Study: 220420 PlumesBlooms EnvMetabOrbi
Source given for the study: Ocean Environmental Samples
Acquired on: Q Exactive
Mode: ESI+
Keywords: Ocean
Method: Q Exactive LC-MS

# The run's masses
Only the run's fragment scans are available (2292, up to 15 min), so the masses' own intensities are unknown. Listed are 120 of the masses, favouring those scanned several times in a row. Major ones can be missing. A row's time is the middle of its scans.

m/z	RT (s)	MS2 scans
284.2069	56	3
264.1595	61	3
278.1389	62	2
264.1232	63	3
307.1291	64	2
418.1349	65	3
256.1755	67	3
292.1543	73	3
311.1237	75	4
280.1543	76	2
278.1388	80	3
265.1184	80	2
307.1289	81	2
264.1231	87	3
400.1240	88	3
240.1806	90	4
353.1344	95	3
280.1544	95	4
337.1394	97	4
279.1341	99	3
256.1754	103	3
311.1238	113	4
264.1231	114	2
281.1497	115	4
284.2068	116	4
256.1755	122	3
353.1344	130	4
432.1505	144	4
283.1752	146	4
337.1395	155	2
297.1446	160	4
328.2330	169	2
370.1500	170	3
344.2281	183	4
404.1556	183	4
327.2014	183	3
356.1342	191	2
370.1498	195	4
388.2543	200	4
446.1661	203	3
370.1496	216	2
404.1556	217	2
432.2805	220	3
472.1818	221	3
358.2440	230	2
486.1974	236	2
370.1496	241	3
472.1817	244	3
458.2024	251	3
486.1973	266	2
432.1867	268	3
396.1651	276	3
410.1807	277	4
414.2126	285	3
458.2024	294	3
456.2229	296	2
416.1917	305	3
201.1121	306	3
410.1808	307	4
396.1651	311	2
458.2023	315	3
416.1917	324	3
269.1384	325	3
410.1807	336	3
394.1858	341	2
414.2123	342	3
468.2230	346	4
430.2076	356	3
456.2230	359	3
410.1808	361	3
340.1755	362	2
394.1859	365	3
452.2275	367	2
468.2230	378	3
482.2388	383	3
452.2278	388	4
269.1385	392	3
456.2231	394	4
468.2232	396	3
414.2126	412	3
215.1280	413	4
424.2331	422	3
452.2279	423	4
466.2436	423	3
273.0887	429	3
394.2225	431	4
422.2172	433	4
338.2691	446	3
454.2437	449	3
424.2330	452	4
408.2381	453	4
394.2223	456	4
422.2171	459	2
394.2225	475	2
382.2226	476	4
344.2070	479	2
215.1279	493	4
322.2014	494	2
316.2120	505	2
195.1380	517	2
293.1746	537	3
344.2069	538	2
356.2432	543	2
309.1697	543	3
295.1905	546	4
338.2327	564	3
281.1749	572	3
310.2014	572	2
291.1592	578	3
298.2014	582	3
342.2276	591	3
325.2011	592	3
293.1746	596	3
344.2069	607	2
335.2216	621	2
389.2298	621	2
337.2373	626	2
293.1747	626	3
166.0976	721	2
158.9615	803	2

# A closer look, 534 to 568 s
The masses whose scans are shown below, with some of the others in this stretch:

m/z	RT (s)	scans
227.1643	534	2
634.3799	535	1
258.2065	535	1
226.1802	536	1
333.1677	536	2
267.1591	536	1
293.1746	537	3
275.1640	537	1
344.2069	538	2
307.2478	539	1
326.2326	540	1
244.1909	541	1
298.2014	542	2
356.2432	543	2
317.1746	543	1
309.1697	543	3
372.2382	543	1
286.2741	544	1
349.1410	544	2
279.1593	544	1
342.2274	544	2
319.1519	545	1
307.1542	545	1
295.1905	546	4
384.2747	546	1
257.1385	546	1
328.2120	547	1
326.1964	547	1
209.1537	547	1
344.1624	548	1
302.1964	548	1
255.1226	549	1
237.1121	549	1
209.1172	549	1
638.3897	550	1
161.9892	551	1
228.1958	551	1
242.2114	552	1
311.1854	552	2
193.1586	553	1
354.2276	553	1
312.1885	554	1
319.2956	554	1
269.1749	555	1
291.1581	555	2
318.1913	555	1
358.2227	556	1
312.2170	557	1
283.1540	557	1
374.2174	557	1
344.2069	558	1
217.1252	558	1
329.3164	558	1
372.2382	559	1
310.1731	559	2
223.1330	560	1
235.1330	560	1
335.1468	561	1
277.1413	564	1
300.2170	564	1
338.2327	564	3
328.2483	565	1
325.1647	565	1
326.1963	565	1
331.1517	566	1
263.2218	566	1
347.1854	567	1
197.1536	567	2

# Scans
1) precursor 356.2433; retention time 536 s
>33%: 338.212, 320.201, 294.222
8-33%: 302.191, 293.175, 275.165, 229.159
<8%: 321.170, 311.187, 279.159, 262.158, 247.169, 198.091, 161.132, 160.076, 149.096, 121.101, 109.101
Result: Ion formula probably C19H34NO5+. A better scan would help confirm this.

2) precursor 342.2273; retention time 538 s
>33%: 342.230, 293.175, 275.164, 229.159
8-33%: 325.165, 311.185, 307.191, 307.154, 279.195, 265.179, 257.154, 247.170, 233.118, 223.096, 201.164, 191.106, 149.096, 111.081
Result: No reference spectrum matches. Ranked ion formulas (unconfirmed): C18H32NO5+ 0.86. Under C18H32NO5+: assigned ions: 311.185 C17H27O5+, 307.191 C18H27O4+, 293.175 C17H25O4+, 279.195 C17H27O3+, 275.164 C17H23O3+, 265.179 C16H25O3+, 257.154 C17H21O2+, 247.170 C16H23O2+, 229.159 C16H21O+, 201.164 C15H21+, 149.096 C10H13O+, 111.081 C7H11O+. Losses from the precursor: CH5N to 311.185, H2O + NH3 to 307.191.

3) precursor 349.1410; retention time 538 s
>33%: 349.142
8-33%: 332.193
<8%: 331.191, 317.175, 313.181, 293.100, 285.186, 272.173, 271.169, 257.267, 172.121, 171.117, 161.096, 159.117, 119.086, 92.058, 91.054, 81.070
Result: Composition C17H26KO5+; not identified further. This ion alone may not settle the call.

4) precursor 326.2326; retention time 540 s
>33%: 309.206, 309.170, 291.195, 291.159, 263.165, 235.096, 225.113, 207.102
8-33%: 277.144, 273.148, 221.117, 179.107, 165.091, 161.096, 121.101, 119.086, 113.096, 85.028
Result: C18H32NO4+; most likely C18H28O4 as [M+NH4]+. No structure assigned. Estimated probability 0.93.
Peaks:
309.206: C18H29O4+ loss of NH3
291.195: C18H27O3+ loss of H2O + NH3
263.165: C16H23O3+
225.113: C12H17O4+
179.107: C11H15O2+
165.091: C10H13O2+
161.096: C11H13O+
121.101: C9H13+
119.086: C9H11+
113.096: C7H13O+
85.028: C4H5O2+

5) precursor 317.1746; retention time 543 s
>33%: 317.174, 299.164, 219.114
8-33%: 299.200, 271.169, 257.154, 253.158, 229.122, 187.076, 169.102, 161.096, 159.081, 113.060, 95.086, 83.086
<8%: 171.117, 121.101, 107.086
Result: Composition C19H25O4+; not identified further. Estimated probability 0.99.
Peaks:
317.174: C19H25O4+ (precursor)
299.164: C19H23O3+ loss of H2O
271.169: C18H23O2+ loss of CH2O2
257.154: C17H21O2+ loss of C2H4O2
253.158: C18H21O+ loss of CH2O2 + H2O
229.122: C15H17O2+ loss of C4H8O2
187.076: C12H11O2+
171.117: C13H15+
169.102: C13H13+
161.096: C11H13O+
159.081: C11H11O+
121.101: C9H13+
113.060: C6H9O2+
107.086: C8H11+
95.086: C7H11+
83.086: C6H11+

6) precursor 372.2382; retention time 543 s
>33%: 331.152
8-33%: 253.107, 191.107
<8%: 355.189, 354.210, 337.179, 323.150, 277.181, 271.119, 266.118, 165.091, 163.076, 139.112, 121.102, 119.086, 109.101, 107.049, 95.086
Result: Ion formula probably C19H34NO6+. This ion alone may not settle the call. Much of the strong signal is not assigned to this ion.

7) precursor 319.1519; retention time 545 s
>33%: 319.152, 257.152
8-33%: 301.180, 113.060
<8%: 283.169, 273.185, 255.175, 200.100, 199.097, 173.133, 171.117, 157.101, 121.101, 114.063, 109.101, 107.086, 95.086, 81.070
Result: Ion formula probably C16H24NaO5+. Estimated probability 0.58.
Peaks:
319.152: C16H24NaO5+ (precursor)
257.152: C15H22NaO2+ loss of CH2O3
199.097: C10H15O4+
173.133: C13H17+
171.117: C13H15+
157.101: C12H13+
121.101: C9H13+
113.060: C6H9O2+
109.101: C8H13+
107.086: C8H11+
95.086: C7H11+
81.070: C6H9+

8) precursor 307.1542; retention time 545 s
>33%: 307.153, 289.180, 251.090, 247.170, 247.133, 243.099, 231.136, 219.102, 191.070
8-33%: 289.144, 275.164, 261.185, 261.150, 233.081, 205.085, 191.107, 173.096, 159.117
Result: Composition C17H23O5+; not identified further. Estimated probability 0.97.
Chance of each structure for C17H22O5 [M+H]+:
46% Tenulin, CC1CC2OC(=O)C3(C)C2C(OC3(C)O)C2(C)C(=O)C=CC12
7% CC(=O)OC1CC2(C)CCC3C(C)C(=O)OC3C2=C(C)C1=O
47% not listed
Peaks:
307.153: C17H23O5+ (precursor)
289.144: C17H21O4+ loss of H2O
247.133: C15H19O3+ loss of C2H4O2
233.081: C13H13O4+ loss of C4H10O
219.102: C13H15O3+ loss of C4H8O2
205.085: C12H13O3+
191.107: C12H15O2+
191.070: C11H11O3+
173.096: C12H13O+
159.117: C12H15+

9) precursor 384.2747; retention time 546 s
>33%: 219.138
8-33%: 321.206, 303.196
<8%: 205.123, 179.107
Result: C21H38NO5+; most likely C21H34O5 as [M+NH4]+. No structure assigned. Much of the strong signal is not assigned to this ion.

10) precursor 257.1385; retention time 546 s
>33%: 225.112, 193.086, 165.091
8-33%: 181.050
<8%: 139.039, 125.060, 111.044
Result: C13H21O5+; most likely C13H20O5 as [M+H]+. No structure assigned. Estimated probability 0.91.
Peaks:
225.112: C12H17O4+ loss of CH4O
193.086: C11H13O3+
165.091: C10H13O2+ loss of C3H8O3
139.039: C7H7O3+
125.060: C7H9O2+
111.044: C6H7O2+

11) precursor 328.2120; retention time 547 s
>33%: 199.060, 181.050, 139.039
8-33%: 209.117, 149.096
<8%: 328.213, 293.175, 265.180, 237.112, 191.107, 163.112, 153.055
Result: C17H30NO5+; most likely C17H26O5 as [M+NH4]+. No structure assigned. Estimated probability 0.87.
Peaks:
328.213: C17H30NO5+ (precursor)
293.175: C17H25O4+ loss of H2O + NH3
209.117: C12H17O3+
199.060: C9H11O5+
149.096: C10H13O+
139.039: C7H7O3+

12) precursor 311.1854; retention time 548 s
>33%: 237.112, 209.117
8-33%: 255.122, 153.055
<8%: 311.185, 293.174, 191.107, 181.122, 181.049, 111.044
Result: Ion formula probably C17H27O5+. Estimated probability 0.83.
Peaks:
311.185: C17H27O5+ (precursor)
293.174: C17H25O4+ loss of H2O
255.122: C13H19O5+ loss of C4H8
237.112: C13H17O4+ loss of C4H10O
209.117: C12H17O3+
191.107: C12H15O2+
181.049: C9H9O4+
153.055: C8H9O3+
111.044: C6H7O2+

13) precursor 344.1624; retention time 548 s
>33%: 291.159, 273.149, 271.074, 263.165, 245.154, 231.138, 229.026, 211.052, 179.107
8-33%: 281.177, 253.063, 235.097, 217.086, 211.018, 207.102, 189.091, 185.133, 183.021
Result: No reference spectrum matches. No formula scored well.

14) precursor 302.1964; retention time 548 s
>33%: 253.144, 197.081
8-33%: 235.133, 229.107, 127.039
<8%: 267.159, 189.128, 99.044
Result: C15H28NO5+; most likely C15H24O5 as [M+NH4]+. No structure assigned. Much of the strong signal is not assigned to this ion.

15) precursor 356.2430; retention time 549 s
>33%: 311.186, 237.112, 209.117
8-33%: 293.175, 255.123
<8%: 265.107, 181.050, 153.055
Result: C19H34NO5+; most likely C19H30O5 as [M+NH4]+. No structure assigned. Estimated probability 0.87.
Peaks:
311.186: C17H27O5+ loss of C2H7N
293.175: C17H25O4+
255.123: C13H19O5+
209.117: C12H17O3+

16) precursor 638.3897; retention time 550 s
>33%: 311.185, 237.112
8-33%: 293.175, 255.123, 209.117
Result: Ion formula probably C34H56NO10+. This ion alone may not settle the call. Estimated probability 0.72.
Peaks:
311.185: C17H27O5+
293.175: C17H25O4+
255.123: C13H19O5+
237.112: C13H17O4+
209.117: C12H17O3+

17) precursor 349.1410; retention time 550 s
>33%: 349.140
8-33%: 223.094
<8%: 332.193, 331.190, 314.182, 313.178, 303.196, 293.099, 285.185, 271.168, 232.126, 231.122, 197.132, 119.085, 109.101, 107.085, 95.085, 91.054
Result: Ion formula probably C17H26KO5+. This ion alone may not settle the call.

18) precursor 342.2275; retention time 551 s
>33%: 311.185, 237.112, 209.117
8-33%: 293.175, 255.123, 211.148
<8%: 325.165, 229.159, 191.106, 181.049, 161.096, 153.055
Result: C18H32NO5+; most likely C18H28O5 as [M+NH4]+. No structure assigned. Estimated probability 0.83.
Peaks:
311.185: C17H27O5+ loss of CH5N
293.175: C17H25O4+
255.123: C13H19O5+ loss of C5H13N
229.159: C16H21O+
211.148: C16H19+
209.117: C12H17O3+
153.055: C8H9O3+

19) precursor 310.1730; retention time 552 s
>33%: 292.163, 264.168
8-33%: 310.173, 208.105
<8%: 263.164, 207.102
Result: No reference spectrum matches. Ranked ion formulas (unconfirmed): C13H25N3NaO4+ 0.13. Losses from the precursor: H2O to 292.163, CH2O2 to 264.168.

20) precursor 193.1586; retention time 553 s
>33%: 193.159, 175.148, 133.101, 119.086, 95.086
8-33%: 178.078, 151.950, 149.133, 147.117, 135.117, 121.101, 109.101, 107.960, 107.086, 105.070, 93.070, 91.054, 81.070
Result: Composition C13H21O+; not identified further. May be an in-source fragment. Estimated probability 1.00.
Peaks:
193.159: C13H21O+ (precursor)
175.148: C13H19+ loss of H2O
149.133: C11H17+ loss of C2H4O
147.117: C11H15+ loss of C2H6O
135.117: C10H15+ loss of C3H6O
133.101: C10H13+ loss of C3H8O
121.101: C9H13+ loss of C4H8O
119.086: C9H11+ loss of C4H10O
109.101: C8H13+ loss of C5H8O
107.086: C8H11+ loss of C5H10O
105.070: C8H9+ loss of C5H12O
95.086: C7H11+ loss of C6H10O
93.070: C7H9+
91.054: C7H7+
81.070: C6H9+

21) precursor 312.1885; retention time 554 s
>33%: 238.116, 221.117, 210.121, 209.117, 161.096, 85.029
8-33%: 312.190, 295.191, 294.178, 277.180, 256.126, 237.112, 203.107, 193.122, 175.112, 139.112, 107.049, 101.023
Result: Ion formula probably C17H27O5+. The selected precursor is its M+1 isotope peak. Estimated probability 0.72.

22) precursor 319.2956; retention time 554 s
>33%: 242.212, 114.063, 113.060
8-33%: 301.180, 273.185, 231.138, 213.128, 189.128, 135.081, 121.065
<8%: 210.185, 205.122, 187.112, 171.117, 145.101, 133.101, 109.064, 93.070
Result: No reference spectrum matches. No formula scored well. Fragments with one fitting formula: 113.060 C6H9O2+, 109.064 C7H9O+, 93.070 C7H9+.

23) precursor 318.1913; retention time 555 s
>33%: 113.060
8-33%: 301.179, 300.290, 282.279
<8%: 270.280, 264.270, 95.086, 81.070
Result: C15H28NO6+; most likely C15H24O6 as [M+NH4]+. No structure assigned. Estimated probability 0.88.
Peaks:
113.060: C6H9O2+
95.086: C7H11+
81.070: C6H9+

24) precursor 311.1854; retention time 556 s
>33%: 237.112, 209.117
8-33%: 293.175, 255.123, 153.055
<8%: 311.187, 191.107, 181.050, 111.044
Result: C17H27O5+; most likely C17H26O5 as [M+H]+. No structure assigned. Estimated probability 0.83.
Peaks:
311.187: C17H27O5+ (precursor)
293.175: C17H25O4+ loss of H2O
255.123: C13H19O5+ loss of C4H8
237.112: C13H17O4+ loss of C4H10O
209.117: C12H17O3+
191.107: C12H15O2+
181.050: C9H9O4+
153.055: C8H9O3+

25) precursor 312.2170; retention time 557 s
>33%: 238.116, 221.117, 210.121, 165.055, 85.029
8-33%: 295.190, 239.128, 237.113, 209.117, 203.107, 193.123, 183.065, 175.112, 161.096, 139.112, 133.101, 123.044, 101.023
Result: C17H30NO4+; most likely C17H26O4 as [M+NH4]+. No structure assigned. Estimated probability 0.91.
Peaks:
295.190: C17H27O4+ loss of NH3
239.128: C13H19O4+ loss of C4H11N
209.117: C12H17O3+
193.123: C12H17O2+
183.065: C9H11O4+
165.055: C9H9O3+
161.096: C11H13O+
139.112: C9H15O+
133.101: C10H13+
123.044: C7H7O2+
101.023: C4H5O3+
85.029: C4H5O2+

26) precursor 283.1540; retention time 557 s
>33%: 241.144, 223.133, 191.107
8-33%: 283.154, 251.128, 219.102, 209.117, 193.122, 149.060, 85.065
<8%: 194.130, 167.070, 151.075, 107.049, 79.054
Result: C15H23O5+; most likely C15H22O5 as [M+H]+. No structure assigned. Estimated probability 0.87.
Peaks:
283.154: C15H23O5+ (precursor)
251.128: C14H19O4+ loss of CH4O
241.144: C13H21O4+ loss of C2H2O
223.133: C13H19O3+ loss of C2H4O2
219.102: C13H15O3+
209.117: C12H17O3+ loss of C3H6O2
193.122: C12H17O2+ loss of C3H6O3
191.107: C12H15O2+ loss of C3H8O3
151.075: C9H11O2+
149.060: C9H9O2+
85.065: C5H9O+

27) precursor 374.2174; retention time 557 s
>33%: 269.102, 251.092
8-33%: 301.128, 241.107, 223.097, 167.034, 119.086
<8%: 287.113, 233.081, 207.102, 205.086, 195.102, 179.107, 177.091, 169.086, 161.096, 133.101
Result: C18H32NO7+; most likely C18H28O7 as [M+NH4]+. No structure assigned. Much of the strong signal is not assigned to this ion.

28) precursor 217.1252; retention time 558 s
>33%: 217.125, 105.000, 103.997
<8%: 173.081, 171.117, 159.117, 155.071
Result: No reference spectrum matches. No formula scored well.

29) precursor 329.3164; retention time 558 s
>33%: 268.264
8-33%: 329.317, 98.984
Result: [M+H]+ of C19H40N2O2; a weak lead is N,N-dimethyl-3-(tetradecanoylamino)propan-1-amine oxide, CCCCCCCCCCCCCC(=O)NCCC[N+](C)(C)[O-] or something close to it. Estimated probability 0.57. Class: Fatty Acyls.
Peaks:
329.317: C19H41N2O2+ (precursor)
268.264: C17H34NO+ loss of C2H7NO

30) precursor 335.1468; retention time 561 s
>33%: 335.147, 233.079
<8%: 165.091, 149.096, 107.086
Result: C16H24NaO6+; most likely C16H24O6 as [M+Na]+. No structure assigned. Estimated probability 0.99.
Peaks:
335.147: C16H24NaO6+ (precursor)
233.079: C11H14NaO4+
165.091: C10H13O2+
107.086: C8H11+

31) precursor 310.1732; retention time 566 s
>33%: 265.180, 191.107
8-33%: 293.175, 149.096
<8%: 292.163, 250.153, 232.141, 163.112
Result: Ion formula probably C17H25O5+. The selected precursor is its M+1 isotope peak. Estimated probability 0.73.

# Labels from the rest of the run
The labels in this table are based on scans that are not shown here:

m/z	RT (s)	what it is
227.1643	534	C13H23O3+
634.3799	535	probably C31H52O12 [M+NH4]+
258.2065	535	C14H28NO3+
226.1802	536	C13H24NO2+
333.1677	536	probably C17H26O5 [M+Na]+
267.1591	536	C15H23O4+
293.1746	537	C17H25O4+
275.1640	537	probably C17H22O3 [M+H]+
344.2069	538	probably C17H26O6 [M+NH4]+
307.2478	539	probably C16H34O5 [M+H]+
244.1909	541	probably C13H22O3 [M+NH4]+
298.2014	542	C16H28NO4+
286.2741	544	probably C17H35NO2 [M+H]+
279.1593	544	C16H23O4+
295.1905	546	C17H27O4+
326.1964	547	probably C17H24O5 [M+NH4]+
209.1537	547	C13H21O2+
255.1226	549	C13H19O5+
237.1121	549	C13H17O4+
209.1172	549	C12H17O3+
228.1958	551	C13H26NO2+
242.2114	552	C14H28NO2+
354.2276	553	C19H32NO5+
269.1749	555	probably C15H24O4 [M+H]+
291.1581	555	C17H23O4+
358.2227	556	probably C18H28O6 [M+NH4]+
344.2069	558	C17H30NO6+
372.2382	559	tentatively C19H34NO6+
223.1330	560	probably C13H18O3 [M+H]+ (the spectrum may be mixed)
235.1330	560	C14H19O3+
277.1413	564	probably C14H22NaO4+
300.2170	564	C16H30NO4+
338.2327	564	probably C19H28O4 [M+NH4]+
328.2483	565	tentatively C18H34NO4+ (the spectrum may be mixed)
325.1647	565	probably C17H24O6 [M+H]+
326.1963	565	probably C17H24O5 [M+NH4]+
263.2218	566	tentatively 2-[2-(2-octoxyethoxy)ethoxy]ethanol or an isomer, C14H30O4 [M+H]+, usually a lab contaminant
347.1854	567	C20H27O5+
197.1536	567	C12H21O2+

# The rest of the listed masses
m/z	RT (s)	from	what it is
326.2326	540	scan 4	probably C18H28O4 [M+NH4]+
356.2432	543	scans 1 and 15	probably C19H30O5 [M+NH4]+
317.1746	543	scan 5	C19H25O4+
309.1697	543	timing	probably [M+H]+ of the molecule that gives 326.1964 (C17H24O5)
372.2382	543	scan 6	tentatively C19H34NO6+ (the spectrum may be mixed)
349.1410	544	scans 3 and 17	probably C17H26KO5+
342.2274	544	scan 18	probably C18H28O5 [M+NH4]+
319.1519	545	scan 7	tentatively C16H24NaO5+
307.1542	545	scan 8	C17H23O5+
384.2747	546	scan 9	probably C21H34O5 [M+NH4]+ (the spectrum may be mixed)
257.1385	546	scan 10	probably C13H20O5 [M+H]+
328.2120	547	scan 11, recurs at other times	probably C17H26O5 [M+NH4]+ (perhaps background, or a peak's tail)
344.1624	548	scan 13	no label
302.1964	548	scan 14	probably C15H24O5 [M+NH4]+ (the spectrum may be mixed)
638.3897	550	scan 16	tentatively C34H56NO10+
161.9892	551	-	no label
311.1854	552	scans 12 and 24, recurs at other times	probably C17H26O5 [M+H]+ (perhaps background, or a peak's tail)
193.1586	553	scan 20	C13H21O+
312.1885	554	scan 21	perhaps an isotope peak of C17H27O5+
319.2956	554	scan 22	no label
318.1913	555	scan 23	probably C15H24O6 [M+NH4]+
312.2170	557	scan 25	probably C17H26O4 [M+NH4]+
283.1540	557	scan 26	probably C15H22O5 [M+H]+
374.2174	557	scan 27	probably C18H28O7 [M+NH4]+ (the spectrum may be mixed)
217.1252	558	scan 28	no label
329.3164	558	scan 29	tentatively N,N-dimethyl-3-(tetradecanoylamino)propan-1-amine oxide or an isomer, C19H40N2O2 [M+H]+, usually a lab contaminant
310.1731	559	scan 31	perhaps an isotope peak of C17H25O5+
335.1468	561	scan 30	probably C16H24O6 [M+Na]+
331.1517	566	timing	probably [M+Na]+ of the molecule that gives 326.1963 (C17H24O5)

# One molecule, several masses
- At 547 s, 2 masses probably come from one molecule, C17H24O5: 326.1964 [M+NH4]+ and 309.1697 [M+H]+.
- At 565 s, 2 masses probably come from one molecule, C17H24O5: 326.1963 [M+NH4]+ and 331.1517 [M+Na]+.